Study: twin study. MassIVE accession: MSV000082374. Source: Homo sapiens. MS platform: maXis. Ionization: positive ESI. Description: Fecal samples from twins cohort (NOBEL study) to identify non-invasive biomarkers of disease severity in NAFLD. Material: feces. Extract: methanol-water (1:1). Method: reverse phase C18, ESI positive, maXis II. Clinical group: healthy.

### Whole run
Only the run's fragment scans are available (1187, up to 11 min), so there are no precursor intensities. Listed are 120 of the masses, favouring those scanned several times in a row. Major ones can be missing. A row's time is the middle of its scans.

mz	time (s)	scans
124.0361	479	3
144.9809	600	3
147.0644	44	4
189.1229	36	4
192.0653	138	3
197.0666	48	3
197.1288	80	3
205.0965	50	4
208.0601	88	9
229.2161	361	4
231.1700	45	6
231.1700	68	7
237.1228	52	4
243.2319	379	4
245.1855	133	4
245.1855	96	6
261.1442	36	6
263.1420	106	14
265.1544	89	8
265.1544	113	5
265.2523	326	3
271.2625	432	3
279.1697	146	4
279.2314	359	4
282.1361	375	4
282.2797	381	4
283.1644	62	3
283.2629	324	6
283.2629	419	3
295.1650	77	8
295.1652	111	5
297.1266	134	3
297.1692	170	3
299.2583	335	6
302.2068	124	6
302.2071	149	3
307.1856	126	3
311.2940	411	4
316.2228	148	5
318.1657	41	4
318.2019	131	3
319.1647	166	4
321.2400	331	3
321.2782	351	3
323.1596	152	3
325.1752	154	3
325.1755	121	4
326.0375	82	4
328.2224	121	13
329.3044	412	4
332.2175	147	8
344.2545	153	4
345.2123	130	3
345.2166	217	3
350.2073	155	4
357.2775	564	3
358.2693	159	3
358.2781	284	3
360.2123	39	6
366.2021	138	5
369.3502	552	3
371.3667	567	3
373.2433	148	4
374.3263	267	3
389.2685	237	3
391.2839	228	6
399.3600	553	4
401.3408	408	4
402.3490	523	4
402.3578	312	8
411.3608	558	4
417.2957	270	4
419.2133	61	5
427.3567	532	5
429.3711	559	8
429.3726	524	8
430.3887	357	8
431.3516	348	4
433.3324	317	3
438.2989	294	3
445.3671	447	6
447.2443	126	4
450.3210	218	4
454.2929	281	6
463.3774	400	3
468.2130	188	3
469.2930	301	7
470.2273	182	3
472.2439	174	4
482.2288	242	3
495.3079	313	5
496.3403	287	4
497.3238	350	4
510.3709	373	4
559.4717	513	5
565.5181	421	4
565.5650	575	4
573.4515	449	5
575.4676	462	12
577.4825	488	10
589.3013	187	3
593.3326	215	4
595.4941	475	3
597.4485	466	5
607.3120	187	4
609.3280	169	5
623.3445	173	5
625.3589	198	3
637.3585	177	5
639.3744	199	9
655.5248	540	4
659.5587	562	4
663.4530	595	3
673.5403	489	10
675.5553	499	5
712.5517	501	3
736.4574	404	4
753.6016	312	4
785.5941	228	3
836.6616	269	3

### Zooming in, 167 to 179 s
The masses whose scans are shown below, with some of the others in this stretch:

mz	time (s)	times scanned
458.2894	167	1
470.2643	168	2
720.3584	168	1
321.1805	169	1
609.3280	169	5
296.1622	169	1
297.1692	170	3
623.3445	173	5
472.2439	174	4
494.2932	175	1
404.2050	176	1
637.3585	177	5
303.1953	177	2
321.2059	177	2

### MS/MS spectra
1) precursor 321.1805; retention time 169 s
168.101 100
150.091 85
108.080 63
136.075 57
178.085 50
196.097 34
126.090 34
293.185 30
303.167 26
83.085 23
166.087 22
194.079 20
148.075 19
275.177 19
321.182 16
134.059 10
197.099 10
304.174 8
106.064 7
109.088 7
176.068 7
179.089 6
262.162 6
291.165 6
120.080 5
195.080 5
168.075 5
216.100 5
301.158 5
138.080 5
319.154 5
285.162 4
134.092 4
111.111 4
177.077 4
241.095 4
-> Likely formula C17H24N2O4 ([M+H]+, ion C17H25N2O4+). A better scan would help confirm this.
Assigned peaks: 83.085: C6H11+; 106.064: C7H8N+; 108.080: C7H10N+; 120.080: C8H10N+; 126.090: C7H12NO+ (C10H13NO3 lost); 134.059: C8H8NO+ (C9H17NO3 lost); 136.075: C8H10NO+ (C9H15NO3 lost); 148.075: C9H10NO+ (C8H15NO3 lost); 150.091: C9H12NO+ (C8H13NO3 lost); 168.101: C9H14NO2+ (C8H11NO2 lost); 178.085: C10H12NO2+ (C7H13NO2 lost); 196.097: C10H14NO3+ (C7H11NO lost); 216.100: C13H14NO2+ (C4H11NO2 lost); 293.185: C16H25N2O3+ (CO lost); 321.182: precursor

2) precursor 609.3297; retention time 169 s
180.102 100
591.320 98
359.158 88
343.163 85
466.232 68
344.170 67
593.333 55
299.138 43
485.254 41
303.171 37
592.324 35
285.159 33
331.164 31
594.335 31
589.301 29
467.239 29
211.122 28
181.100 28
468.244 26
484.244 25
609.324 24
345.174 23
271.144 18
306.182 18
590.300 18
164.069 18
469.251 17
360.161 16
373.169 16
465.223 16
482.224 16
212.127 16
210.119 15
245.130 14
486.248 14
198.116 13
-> Ion formula probably C33H45N4O7+. Likely class: Tetrapyrroles and derivatives.
Assigned peaks: 180.102: C10H14NO2+; 181.100: C14H13+; 198.116: C13H14N2+•; 211.122: C14H15N2+; 212.127: C11H18NO3+; 245.130: C19H17+; 271.144: C16H19N2O2+; 285.159: C17H21N2O2+; 299.138: C17H19N2O3+; 331.164: C18H23N2O4+; 343.163: C19H23N2O4+; 344.170: C16H26NO7+; 359.158: C19H23N2O5+; 373.169: C15H25N4O7+; 465.223: C28H33O6+ (C5H12N4O lost); 466.232: C26H32N3O5+ (C7H13NO2 lost); 467.239: C28H35O6+ (C5H10N4O lost); 482.224: C26H32N3O6+ (C7H13NO lost); 486.248: C27H36NO7+ (C6H9N3 lost); 609.324: precursor

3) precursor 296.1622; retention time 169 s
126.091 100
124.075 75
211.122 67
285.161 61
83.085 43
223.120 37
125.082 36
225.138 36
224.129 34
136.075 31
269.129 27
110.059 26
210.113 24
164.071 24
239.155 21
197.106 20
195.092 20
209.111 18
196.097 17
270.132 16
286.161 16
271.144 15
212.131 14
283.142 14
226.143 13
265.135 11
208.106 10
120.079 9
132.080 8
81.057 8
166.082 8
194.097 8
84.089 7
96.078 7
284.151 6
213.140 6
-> By mass alone: 132.080 C9H10N+, 83.085 C6H11+. No confident formula. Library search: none.

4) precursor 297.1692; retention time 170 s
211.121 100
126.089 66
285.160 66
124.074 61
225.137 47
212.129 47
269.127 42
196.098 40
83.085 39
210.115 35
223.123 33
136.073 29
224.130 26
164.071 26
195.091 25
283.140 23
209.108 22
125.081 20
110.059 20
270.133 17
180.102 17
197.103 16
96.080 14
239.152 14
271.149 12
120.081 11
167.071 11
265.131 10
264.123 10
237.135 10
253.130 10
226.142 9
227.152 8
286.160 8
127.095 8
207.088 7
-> Likely formula C17H20N4O ([M+H]+, ion C17H21N4O+). A better scan would help confirm this.
Chance of each structure for C17H20N4O [M+H]+: Vapitadine, NC(=O)c1cnc2n1CCc1ccccc1C21CCNCC1 33%; none of these 67%
Assigned peaks: 83.085: C6H11+; 96.080: C6H10N+; 110.059: C4H6N4+•; 120.081: C8H10N+ (C9H11N3O lost); 124.074: C5H8N4+•; 125.081: C5H9N4+ (C12H12O lost); 136.073: C6H8N4+•; 195.091: C13H11N2+ (C4H10N2O lost); 196.098: C13H12N2+•; 210.115: C14H14N2+•; 211.121: C14H15N2+ (C3H6N2O lost); 212.129: C14H16N2+•; 223.123: C15H15N2+ (C2H6N2O lost); 224.130: C15H16N2+•; 225.137: C15H17N2+ (C2H4N2O lost); 227.152: C15H19N2+ (C2H2N2O lost); 239.152: C16H19N2+ (CH2N2O lost)

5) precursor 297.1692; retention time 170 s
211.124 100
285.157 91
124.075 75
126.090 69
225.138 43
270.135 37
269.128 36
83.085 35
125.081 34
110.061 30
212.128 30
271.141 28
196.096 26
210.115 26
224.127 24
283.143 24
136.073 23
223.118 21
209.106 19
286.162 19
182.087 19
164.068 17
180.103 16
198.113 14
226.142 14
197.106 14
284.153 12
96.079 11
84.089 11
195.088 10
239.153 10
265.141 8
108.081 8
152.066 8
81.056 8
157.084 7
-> Likely formula C17H20N4O ([M+H]+, ion C17H21N4O+). A better scan would help confirm this.
Chance of each structure for C17H20N4O [M+H]+: Vapitadine, NC(=O)c1cnc2n1CCc1ccccc1C21CCNCC1 33%; none of these 67%
Assigned peaks: 83.085: C6H11+; 108.081: C7H10N+ (C10H11N3O lost); 110.061: C6H8NO+ (C11H13N3 lost); 124.075: C7H10NO+ (C10H11N3 lost); 126.090: C7H12NO+ (C10H9N3 lost); 136.073: C6H8N4+•; 164.068: C7H8N4O+•; 197.106: C13H13N2+ (C4H8N2O lost); 198.113: C13H14N2+•; 209.106: C14H13N2+ (C3H8N2O lost); 210.115: C14H14N2+•; 211.124: C14H15N2+ (C3H6N2O lost); 225.138: C15H17N2+ (C2H4N2O lost); 239.153: C16H19N2+ (CH2N2O lost)

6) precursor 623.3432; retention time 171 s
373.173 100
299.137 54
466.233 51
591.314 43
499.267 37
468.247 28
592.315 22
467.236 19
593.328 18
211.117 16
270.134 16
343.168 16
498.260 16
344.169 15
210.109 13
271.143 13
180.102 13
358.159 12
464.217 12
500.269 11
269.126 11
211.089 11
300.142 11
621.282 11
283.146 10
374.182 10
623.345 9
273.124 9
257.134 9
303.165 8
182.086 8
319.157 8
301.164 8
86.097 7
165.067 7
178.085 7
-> Likely formula C34H46N4O7 ([M+H]+, ion C34H47N4O7+). A better scan would help confirm this.
Assigned peaks: 178.085: C10H12NO2+; 180.102: C10H14NO2+; 257.134: C8H21N2O7+; 269.126: C16H17N2O2+; 270.134: C13H20NO5+; 271.143: C16H19N2O2+; 283.146: C22H19+; 299.137: C17H19N2O3+; 303.165: C12H23N4O5+; 343.168: C24H23O2+; 344.169: C16H26NO7+; 358.159: C15H24N3O7+; 374.182: C20H26N2O5+•; 464.217: C26H30N3O5+ (C8H17NO2 lost); 468.247: C26H34N3O5+ (C8H13NO2 lost); 499.267: C29H39O7+ (C5H8N4 lost); 591.314: C33H43N4O6+ (CH4O lost); 593.328: C33H45N4O6+ (CH2O lost); 623.345: precursor

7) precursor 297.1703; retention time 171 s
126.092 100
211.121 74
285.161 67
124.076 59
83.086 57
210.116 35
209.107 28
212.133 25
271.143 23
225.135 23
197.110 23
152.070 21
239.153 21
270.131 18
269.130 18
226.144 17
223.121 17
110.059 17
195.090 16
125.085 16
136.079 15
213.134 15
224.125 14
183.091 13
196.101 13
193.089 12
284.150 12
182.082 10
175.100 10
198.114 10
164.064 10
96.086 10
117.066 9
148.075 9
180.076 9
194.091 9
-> Ion formula probably C17H21N4O+. A better scan would help confirm this.

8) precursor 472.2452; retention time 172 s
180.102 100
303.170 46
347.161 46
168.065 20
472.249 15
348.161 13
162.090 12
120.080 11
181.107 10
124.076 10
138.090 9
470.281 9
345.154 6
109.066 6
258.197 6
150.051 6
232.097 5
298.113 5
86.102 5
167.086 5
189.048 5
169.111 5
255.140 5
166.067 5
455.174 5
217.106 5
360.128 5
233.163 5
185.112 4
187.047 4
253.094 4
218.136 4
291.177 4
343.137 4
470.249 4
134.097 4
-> By mass alone: 167.086 C13H11+, 124.076 C7H10NO+, 120.080 C8H10N+. No confident formula. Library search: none.

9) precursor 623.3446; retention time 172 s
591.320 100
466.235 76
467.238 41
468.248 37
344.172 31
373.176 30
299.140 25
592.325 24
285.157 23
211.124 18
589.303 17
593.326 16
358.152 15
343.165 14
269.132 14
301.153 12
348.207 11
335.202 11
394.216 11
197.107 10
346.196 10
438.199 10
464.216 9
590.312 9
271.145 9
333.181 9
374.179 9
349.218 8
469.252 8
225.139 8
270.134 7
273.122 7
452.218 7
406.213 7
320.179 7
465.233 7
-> Likely formula C34H46N4O7 ([M+H]+, ion C34H47N4O7+).
Assigned peaks: 197.107: C13H13N2+; 225.139: C15H17N2+; 269.132: C21H17+; 270.134: C13H20NO5+; 273.122: C15H17N2O3+; 285.157: C17H21N2O2+; 299.140: C17H19N2O3+; 301.153: C17H21N2O3+; 320.179: C13H26N3O6+; 333.181: C18H25N2O4+; 343.165: C19H23N2O4+; 344.172: C19H24N2O4+•; 346.196: C15H28N3O6+; 348.207: C22H26N3O+; 358.152: C22H20N3O2+; 438.199: C24H28N3O5+ (C10H19NO2 lost); 452.218: C25H30N3O5+ (C9H17NO2 lost); 464.216: C26H30N3O5+ (C8H17NO2 lost); 465.233: C22H33N4O7+ (C12H14 lost); 467.238: C26H33N3O5+•; 468.248: C26H34N3O5+ (C8H13NO2 lost); 589.303: C33H41N4O6+

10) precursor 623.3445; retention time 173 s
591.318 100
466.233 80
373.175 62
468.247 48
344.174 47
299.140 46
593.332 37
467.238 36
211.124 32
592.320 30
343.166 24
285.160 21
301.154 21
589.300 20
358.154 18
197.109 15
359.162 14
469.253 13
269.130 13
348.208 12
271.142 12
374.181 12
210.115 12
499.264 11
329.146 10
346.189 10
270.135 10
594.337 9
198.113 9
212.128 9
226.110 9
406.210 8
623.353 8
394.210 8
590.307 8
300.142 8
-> Likely formula C34H46N4O7 ([M+H]+, ion C34H47N4O7+).
Assigned peaks: 210.115: C14H14N2+•; 270.135: C16H18N2O2+•; 271.142: C16H19N2O2+; 285.160: C17H21N2O2+; 301.154: C17H21N2O3+; 344.174: C22H22N3O+; 346.189: C22H24N3O+; 358.154: C22H20N3O2+; 359.162: C24H23O3+; 373.175: C20H25N2O5+; 394.210: C23H28N3O3+; 406.210: C24H28N3O3+; 466.233: C26H32N3O5+ (C8H15NO2 lost); 468.247: C26H34N3O5+ (C8H13NO2 lost); 499.264: C29H39O7+ (C5H8N4 lost); 589.300: C33H41N4O6+; 591.318: C33H43N4O6+ (CH4O lost); 593.332: C33H45N4O6+ (CH2O lost)

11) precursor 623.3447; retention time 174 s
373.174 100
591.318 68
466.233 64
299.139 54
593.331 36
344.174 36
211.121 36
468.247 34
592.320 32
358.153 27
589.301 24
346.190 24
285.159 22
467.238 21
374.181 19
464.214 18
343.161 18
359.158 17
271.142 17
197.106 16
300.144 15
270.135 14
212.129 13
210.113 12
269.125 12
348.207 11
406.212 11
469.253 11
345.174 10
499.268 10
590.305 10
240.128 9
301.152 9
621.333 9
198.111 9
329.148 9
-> Likely formula C34H46N4O7 ([M+H]+, ion C34H47N4O7+). A better scan would help confirm this.
Assigned peaks: 197.106: C13H13N2+; 210.113: C11H16NO3+; 211.121: C14H15N2+; 212.129: C14H16N2+•; 270.135: C16H18N2O2+•; 271.142: C16H19N2O2+; 285.159: C17H21N2O2+; 299.139: C17H19N2O3+; 301.152: C17H21N2O3+; 329.148: C18H21N2O4+; 344.174: C22H22N3O+; 345.174: C14H25N4O6+; 346.190: C22H24N3O+; 348.207: C22H26N3O+; 358.153: C22H20N3O2+; 359.158: C19H23N2O5+; 373.174: C20H25N2O5+; 374.181: C20H26N2O5+•; 406.212: C24H28N3O3+; 464.214: C26H30N3O5+ (C8H17NO2 lost); 466.233: C26H32N3O5+ (C8H15NO2 lost); 468.247: C26H34N3O5+ (C8H13NO2 lost); 499.268: C29H39O7+ (C5H8N4 lost); 589.301: C33H41N4O6+; 591.318: C33H43N4O6+ (CH4O lost); 593.331: C33H45N4O6+ (CH2O lost)

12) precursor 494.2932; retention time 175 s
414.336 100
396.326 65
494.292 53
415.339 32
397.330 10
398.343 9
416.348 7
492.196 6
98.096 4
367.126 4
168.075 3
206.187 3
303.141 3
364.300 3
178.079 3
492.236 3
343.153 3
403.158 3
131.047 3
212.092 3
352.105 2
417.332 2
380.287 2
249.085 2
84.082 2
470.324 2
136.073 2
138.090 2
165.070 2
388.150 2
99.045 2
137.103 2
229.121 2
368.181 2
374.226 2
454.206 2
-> Likely formula C27H43NO5S ([M+H]+, ion C27H44NO5S+).
Assigned peaks: 98.096: C6H12N+; 396.326: C27H42NO+ (H2O4S lost); 398.343: C27H44NO+ (O4S lost); 414.336: C27H44NO2+ (SO3 lost); 494.292: precursor

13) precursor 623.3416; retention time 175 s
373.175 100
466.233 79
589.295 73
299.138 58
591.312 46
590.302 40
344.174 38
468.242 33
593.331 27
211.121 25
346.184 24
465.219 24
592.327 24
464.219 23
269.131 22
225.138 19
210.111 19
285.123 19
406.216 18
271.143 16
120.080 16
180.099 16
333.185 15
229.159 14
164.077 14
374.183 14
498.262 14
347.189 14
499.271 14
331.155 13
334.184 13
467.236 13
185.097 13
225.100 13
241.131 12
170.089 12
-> Likely formula C34H46N4O7 ([M+H]+, ion C34H47N4O7+). A better scan would help confirm this.
Assigned peaks: 120.080: C8H10N+; 210.111: C11H16NO3+; 211.121: C11H17NO3+•; 225.100: C14H13N2O+; 225.138: C15H17N2+; 229.159: C16H21O+; 241.131: C12H19NO4+•; 269.131: C21H17+; 271.143: C16H19N2O2+; 285.123: C16H17N2O3+; 299.138: C17H19N2O3+; 331.155: C20H19N4O+; 333.185: C23H25O2+; 334.184: C15H28NO7+; 344.174: C22H22N3O+; 346.184: C16H28NO7+; 347.189: C14H27N4O6+; 373.175: C20H25N2O5+; 466.233: C26H32N3O5+ (C8H15NO2 lost); 498.262: C32H36NO4+; 499.271: C32H37NO4+•; 591.312: C33H43N4O6+ (CH4O lost); 592.327: C33H44N4O6+•; 593.331: C33H45N4O6+ (CH2O lost)

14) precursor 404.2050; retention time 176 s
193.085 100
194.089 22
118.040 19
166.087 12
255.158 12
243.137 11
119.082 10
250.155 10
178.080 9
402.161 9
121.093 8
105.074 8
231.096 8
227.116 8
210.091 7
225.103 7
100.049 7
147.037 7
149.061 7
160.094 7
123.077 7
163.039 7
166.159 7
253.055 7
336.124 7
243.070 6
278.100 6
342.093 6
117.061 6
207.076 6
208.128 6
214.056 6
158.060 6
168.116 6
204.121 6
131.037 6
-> Ion formula probably C22H30NO6+.
Assigned peaks: 118.040: C8H6O+•; 158.060: C10H8NO+; 163.039: C9H7O3+; 166.087: C9H12NO2+; 166.159: C11H20N+; 193.085: C11H13O3+; 210.091: C14H12NO+ (C8H18O5 lost); 243.137: C16H19O2+ (C6H11NO4 lost); 255.158: C14H23O4+ (C8H7NO2 lost); 278.100: C14H16NO5+ (C8H14O lost)

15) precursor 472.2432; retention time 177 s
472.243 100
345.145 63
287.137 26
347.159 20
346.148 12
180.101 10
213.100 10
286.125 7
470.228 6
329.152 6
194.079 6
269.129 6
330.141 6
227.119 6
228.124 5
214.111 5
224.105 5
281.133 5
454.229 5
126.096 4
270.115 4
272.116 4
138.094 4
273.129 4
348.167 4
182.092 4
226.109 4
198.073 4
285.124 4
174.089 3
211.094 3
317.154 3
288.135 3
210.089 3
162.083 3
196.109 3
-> Ranked ion formulas (unconfirmed): C21H40NNaO7P+, score 0.14. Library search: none.

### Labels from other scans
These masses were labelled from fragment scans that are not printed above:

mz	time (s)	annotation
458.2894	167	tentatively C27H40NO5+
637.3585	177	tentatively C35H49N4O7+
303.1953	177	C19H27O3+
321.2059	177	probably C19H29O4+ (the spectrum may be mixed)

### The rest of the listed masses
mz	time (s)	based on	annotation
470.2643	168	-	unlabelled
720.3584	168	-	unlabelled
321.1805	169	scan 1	probably C17H24N2O4 [M+H]+
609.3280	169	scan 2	tentatively C33H45N4O7+
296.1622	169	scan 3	unlabelled
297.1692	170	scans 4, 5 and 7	probably C17H20N4O [M+H]+
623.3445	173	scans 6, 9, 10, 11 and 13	probably C34H46N4O7 [M+H]+
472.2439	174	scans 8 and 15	unlabelled
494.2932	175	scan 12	probably C27H43NO5S [M+H]+
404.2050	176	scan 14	tentatively C22H30NO6+